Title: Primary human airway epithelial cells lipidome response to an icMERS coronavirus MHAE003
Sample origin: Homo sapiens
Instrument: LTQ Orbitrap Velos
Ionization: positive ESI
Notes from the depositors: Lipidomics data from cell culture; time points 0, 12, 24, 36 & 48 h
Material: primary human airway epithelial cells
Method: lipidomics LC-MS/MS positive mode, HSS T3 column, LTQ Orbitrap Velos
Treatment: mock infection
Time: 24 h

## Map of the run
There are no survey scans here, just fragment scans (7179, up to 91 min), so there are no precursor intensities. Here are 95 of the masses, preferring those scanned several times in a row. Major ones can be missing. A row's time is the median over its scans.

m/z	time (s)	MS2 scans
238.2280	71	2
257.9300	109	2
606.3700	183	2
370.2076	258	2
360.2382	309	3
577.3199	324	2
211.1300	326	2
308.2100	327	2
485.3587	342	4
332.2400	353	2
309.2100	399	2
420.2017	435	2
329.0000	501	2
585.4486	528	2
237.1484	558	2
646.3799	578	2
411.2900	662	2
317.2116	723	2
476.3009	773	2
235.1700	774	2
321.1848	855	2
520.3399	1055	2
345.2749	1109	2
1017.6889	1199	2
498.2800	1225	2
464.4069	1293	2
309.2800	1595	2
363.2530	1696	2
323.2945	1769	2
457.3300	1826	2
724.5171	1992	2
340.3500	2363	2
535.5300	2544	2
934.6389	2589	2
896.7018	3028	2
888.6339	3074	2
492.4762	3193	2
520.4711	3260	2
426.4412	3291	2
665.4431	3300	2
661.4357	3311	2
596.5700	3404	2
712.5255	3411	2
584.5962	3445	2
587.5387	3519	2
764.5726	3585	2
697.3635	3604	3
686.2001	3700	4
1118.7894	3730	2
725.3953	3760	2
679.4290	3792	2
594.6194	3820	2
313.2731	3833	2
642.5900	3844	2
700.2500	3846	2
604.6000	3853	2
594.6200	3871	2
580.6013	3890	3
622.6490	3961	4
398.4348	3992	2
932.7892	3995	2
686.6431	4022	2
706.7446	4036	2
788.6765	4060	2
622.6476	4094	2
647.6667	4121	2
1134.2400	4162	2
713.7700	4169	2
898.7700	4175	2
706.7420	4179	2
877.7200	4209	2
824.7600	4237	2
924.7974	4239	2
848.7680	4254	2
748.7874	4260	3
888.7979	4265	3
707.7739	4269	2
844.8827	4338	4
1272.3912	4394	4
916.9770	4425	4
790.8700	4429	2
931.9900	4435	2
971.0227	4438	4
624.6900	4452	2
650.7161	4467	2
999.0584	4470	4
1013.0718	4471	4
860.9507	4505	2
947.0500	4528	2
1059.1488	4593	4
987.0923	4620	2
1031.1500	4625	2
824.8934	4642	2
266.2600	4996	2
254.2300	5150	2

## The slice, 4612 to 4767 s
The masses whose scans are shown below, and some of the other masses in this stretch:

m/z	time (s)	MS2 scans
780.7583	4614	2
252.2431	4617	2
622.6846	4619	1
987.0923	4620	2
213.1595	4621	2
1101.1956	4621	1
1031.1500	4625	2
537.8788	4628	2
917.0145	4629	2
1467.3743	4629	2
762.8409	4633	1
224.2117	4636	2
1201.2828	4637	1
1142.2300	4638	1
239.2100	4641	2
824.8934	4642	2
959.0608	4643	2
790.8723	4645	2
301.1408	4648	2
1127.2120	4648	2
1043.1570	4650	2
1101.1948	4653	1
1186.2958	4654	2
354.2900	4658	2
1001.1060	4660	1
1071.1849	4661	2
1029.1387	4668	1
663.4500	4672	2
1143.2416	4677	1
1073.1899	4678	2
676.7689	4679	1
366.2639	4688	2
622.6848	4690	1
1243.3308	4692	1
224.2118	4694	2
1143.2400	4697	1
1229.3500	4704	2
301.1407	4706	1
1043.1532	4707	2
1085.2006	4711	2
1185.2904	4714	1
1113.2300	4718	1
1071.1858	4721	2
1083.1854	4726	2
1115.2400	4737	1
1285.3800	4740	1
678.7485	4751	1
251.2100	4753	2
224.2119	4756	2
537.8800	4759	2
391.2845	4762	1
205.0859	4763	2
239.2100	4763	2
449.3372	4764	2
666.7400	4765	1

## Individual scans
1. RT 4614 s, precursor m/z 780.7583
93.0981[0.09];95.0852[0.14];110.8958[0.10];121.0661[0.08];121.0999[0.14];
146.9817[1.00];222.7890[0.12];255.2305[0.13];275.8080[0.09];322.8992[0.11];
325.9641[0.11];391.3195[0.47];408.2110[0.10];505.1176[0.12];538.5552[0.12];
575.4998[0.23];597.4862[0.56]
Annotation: Best ion formula, uncertain: C53H98NO2+. A better scan would help confirm this.

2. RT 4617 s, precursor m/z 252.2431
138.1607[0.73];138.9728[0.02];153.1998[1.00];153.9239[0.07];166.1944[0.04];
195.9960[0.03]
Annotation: Composition C15H30N3+; not identified further. A better scan would help confirm this. Much of the strong signal is not assigned to this ion.

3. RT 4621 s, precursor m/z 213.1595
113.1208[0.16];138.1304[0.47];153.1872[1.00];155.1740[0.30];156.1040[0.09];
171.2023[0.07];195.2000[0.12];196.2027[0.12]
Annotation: Best ion formula, uncertain: C11H21N2O2+. Much of the strong signal is not assigned to this ion.

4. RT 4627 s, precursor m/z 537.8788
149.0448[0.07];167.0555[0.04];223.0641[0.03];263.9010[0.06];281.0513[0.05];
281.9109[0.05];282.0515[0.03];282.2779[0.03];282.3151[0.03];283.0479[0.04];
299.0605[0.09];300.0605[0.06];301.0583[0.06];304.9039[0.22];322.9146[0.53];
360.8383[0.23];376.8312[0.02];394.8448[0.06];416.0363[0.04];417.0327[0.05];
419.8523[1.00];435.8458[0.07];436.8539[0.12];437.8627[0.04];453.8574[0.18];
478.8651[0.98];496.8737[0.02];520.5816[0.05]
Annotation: Likely inorganic or metal-containing ion.

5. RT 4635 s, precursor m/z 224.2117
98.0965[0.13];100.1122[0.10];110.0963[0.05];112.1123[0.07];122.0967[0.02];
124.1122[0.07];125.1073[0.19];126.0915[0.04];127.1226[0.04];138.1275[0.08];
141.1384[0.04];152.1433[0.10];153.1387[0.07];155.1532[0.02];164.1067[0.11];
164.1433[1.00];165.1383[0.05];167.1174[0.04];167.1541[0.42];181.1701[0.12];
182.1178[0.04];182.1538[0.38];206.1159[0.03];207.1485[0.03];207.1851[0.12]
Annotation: Likely formula C13H25N3 ([M+H]+, ion C13H26N3+).
Structure candidates for C13H25N3 [M+H]+, most likely first:
- CC(C)C1N2CC3(C)CN1CC(C)(C2)C3N 0.11
- none of these 0.89
Fragment ions:
- 98.0965 C6H12N+
- 100.1122 C6H14N+
- 110.0963 C7H12N+
- 112.1123 C7H14N+
- 124.1122 C8H14N+
- 125.1073 C7H13N2+
- 127.1226 C7H15N2+
- 138.1275 C9H16N+
- 141.1384 C8H17N2+
- 152.1433 C10H18N+
- 153.1387 C9H17N2+
- 164.1433 C11H18N+
- 165.1383 C10H17N2+
- 167.1541 C10H19N2+
- 181.1701 C11H21N2+
- 207.1851 C13H23N2+

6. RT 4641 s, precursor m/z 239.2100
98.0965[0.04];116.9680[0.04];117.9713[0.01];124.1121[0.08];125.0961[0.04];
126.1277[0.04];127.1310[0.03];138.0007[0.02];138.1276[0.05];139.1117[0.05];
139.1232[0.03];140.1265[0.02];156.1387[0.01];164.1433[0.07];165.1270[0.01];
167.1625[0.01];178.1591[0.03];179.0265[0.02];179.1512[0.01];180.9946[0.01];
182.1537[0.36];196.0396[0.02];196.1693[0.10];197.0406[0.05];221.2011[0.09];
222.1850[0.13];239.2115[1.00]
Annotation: Likely formula C14H26N2O ([M+H]+, ion C14H27N2O+).
Fragment ions:
- 98.0965 C6H12N+
- 124.1121 C8H14N+
- 125.0961 C8H13O+
- 126.1277 C8H16N+
- 138.1276 C9H16N+
- 139.1117 C9H15O+
- 139.1232 C8H15N2+
- 164.1433 C11H18N+
- 178.1591 C12H20N+
- 182.1537 C11H20NO+
- 196.1693 C12H22NO+
- 221.2011 C14H25N2+
- 222.1850 C14H24NO+
- 239.2115 precursor

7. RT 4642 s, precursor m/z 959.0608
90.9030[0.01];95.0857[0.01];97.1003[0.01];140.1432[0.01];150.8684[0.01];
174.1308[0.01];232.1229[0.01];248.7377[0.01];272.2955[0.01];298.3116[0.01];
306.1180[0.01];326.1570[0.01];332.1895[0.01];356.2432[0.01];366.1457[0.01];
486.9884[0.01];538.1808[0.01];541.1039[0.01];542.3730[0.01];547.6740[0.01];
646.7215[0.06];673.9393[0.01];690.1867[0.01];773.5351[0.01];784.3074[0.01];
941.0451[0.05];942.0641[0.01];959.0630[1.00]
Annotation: By mass alone: 140.1432 C9H18N+, 97.1003 C7H13+, 95.0857 C7H11+.

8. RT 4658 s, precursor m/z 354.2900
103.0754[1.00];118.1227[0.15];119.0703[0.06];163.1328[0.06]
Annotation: By mass alone: 119.0703 C5H11O3+, 118.1227 C6H16NO+.

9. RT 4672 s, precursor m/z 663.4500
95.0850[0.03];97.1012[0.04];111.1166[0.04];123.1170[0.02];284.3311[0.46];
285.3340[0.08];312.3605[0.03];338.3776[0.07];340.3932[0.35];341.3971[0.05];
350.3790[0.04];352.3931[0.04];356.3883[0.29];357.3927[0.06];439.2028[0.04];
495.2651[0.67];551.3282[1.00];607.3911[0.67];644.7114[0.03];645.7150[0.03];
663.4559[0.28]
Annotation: Tentatively Tris(2,4-di-tert-butylphenyl)phosphate, CC(C)(C)c1ccc(OP(=O)(Oc2ccc(C(C)(C)C)cc2C(C)(C)C)Oc2ccc(C(C)(C)C)cc2C(C)(C)C)c(C(C)(C)C)c1 (C42H63O4P, [M+H]+). A better scan would help confirm this.
Structure candidates for C42H63O4P [M+H]+, most likely first:
- Tris(2,4-di-tert-butylphenyl)phosphate, CC(C)(C)c1ccc(OP(=O)(Oc2ccc(C(C)(C)C)cc2C(C)(C)C)Oc2ccc(C(C)(C)C)cc2C(C)(C)C)c(C(C)(C)C)c1 0.62
- tris(3,5-ditert-butylphenyl) phosphate, CC(C)(C)c1cc(OP(=O)(Oc2cc(C(C)(C)C)cc(C(C)(C)C)c2)Oc2cc(C(C)(C)C)cc(C(C)(C)C)c2)cc(C(C)(C)C)c1 0.03
- none of these 0.35
Fragment ions:
- 495.2651 C30H40O4P+
- 551.3282 C34H48O4P+
- 607.3911 C38H56O4P+
- 663.4559 precursor

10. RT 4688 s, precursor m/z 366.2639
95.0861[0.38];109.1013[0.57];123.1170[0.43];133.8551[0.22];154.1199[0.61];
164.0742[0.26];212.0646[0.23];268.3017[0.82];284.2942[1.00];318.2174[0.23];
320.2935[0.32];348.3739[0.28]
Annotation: Best ion formula, uncertain: C21H36NO4+. A better scan would help confirm this.

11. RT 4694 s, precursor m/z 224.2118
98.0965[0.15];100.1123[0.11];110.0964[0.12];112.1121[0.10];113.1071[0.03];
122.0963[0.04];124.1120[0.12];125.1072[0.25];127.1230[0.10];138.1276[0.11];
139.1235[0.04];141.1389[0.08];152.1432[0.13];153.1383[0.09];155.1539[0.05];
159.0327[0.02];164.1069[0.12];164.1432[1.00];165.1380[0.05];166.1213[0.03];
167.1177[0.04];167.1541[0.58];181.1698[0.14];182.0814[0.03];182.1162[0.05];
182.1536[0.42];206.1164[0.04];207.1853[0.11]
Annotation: Likely formula C13H25N3 ([M+H]+, ion C13H26N3+).
Structure candidates for C13H25N3 [M+H]+, most likely first:
- CC(C)C1N2CC3(C)CN1CC(C)(C2)C3N 0.11
- none of these 0.89
Fragment ions:
- 98.0965 C6H12N+
- 100.1123 C6H14N+
- 110.0964 C7H12N+
- 112.1121 C7H14N+
- 122.0963 C8H12N+
- 124.1120 C8H14N+
- 125.1072 C7H13N2+
- 127.1230 C7H15N2+
- 138.1276 C9H16N+
- 141.1389 C8H17N2+
- 152.1432 C10H18N+
- 153.1383 C9H17N2+
- 155.1539 C9H19N2+
- 164.1432 C11H18N+
- 165.1380 C10H17N2+
- 167.1541 C10H19N2+
- 181.1698 C11H21N2+
- 207.1853 C13H23N2+

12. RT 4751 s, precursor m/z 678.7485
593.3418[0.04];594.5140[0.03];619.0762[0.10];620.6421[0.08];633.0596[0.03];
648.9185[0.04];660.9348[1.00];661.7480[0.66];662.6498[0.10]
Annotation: Likely inorganic or metal-containing ion. A better scan would help confirm this.

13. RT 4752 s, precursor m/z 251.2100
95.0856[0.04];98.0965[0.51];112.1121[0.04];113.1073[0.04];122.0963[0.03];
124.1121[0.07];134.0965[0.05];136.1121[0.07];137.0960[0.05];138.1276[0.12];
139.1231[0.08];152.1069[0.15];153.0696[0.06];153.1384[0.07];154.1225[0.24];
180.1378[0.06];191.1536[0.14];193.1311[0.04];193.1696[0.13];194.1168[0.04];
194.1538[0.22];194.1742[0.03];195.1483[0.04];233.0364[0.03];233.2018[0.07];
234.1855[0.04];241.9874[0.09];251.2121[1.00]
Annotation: Ranked ion formulas (unconfirmed): C15H27N2O+ 0.87. The first would be C15H26N2O as [M+H]+. If C15H27N2O+: assigned product ions: 234.1855 C15H24NO+, 233.2018 C15H25N2+, 195.1483 C11H19N2O+, 194.1538 C12H20NO+, 193.1696 C12H21N2+, 191.1536 C12H19N2+, 180.1378 C11H18NO+, 154.1225 C9H16NO+, 153.1384 C9H17N2+, 152.1069 C9H14NO+, 139.1231 C8H15N2+, 138.1276 C9H16N+, 137.0960 C9H13O+, 136.1121 C9H14N+, 134.0965 C9H12N+, 124.1121 C8H14N+, 122.0963 C8H12N+, 113.1073 C6H13N2+, 112.1121 C7H14N+, 98.0965 C6H12N+, 95.0856 C7H11+.

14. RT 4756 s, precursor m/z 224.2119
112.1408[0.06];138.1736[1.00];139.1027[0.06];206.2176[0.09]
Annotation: Composition C13H26N3+; not identified further. A better scan would help confirm this. Much of the strong signal is not assigned to this ion.

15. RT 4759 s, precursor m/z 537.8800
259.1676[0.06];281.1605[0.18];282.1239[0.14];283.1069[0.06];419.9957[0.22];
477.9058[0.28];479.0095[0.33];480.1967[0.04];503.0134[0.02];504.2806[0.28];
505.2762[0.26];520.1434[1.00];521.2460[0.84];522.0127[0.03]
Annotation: Likely inorganic or metal-containing ion. A better scan would help confirm this.

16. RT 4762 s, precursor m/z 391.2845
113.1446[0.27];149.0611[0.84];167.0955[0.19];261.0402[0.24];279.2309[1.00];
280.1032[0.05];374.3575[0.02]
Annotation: Best ion formula, uncertain: C24H39O4+. A better scan would help confirm this.

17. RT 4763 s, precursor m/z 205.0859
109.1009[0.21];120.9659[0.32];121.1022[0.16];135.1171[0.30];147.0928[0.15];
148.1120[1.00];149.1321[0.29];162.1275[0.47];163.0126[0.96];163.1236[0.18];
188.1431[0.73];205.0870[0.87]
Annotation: By mass alone: 121.1022 C9H13+.

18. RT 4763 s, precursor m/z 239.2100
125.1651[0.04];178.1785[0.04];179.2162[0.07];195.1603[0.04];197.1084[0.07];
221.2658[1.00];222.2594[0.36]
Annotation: Composition C14H27N2O+; not identified further. A better scan would help confirm this. Much of the strong signal is not assigned to this ion.

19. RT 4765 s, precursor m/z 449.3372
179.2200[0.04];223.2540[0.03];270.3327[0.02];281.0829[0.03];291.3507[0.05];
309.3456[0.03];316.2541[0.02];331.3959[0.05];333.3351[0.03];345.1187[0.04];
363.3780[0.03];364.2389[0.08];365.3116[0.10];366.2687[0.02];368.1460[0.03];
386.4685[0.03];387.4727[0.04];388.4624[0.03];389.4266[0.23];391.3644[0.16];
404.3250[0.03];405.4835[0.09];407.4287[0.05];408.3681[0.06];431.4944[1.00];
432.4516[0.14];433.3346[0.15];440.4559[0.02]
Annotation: Best ion formula, uncertain: C26H45N2O4+. A better scan would help confirm this. Much of the strong signal is not assigned to this ion.

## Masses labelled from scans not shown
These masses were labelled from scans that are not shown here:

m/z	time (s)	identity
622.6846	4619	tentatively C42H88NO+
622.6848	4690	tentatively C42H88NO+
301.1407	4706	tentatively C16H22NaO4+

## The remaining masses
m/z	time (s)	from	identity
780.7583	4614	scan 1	tentatively C53H98NO2+
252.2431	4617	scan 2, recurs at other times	probably C15H30N3+ (the spectrum may be mixed) (perhaps background, or a peak's tail)
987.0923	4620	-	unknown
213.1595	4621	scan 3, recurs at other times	tentatively C11H21N2O2+ (the spectrum may be mixed) (perhaps background, or a peak's tail)
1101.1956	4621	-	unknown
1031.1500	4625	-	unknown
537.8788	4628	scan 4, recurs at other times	probably an inorganic or metal-containing ion (perhaps background, or a peak's tail)
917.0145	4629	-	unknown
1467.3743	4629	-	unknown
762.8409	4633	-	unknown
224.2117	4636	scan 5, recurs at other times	probably C13H25N3 [M+H]+ (perhaps background, or a peak's tail)
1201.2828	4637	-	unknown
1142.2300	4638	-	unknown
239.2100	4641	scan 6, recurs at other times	probably C14H26N2O [M+H]+ (perhaps background, or a peak's tail)
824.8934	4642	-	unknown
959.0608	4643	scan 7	unknown
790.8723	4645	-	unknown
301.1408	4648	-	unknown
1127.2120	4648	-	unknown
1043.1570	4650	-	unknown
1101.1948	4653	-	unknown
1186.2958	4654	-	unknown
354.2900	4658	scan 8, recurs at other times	unknown (perhaps background, or a peak's tail)
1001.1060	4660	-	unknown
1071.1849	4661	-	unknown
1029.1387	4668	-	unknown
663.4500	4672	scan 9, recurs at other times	tentatively Tris(2,4-di-tert-butylphenyl)phosphate, C42H63O4P [M+H]+, usually a lab contaminant (perhaps background, or a peak's tail)
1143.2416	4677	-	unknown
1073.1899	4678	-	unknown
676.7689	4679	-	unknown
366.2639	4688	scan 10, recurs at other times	tentatively C21H36NO4+ (perhaps background, or a peak's tail)
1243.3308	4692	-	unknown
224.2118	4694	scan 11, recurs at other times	probably C13H25N3 [M+H]+ (perhaps background, or a peak's tail)
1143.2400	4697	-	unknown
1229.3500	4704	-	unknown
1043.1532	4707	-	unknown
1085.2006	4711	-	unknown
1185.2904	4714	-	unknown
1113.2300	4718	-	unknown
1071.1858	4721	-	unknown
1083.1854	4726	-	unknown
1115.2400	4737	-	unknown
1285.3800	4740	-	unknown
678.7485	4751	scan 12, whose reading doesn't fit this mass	unknown
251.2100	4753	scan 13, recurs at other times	unknown (perhaps background, or a peak's tail)
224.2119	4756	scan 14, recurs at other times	probably C13H26N3+ (the spectrum may be mixed) (perhaps background, or a peak's tail)
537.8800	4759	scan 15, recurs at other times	probably an inorganic or metal-containing ion (perhaps background, or a peak's tail)
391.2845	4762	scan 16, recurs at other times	tentatively C24H39O4+ (perhaps background, or a peak's tail)
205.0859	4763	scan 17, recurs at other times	unknown (perhaps background, or a peak's tail)
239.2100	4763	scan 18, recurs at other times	probably C14H27N2O+ (the spectrum may be mixed) (perhaps background, or a peak's tail)
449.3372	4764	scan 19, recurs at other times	tentatively C26H45N2O4+ (the spectrum may be mixed) (perhaps background, or a peak's tail)
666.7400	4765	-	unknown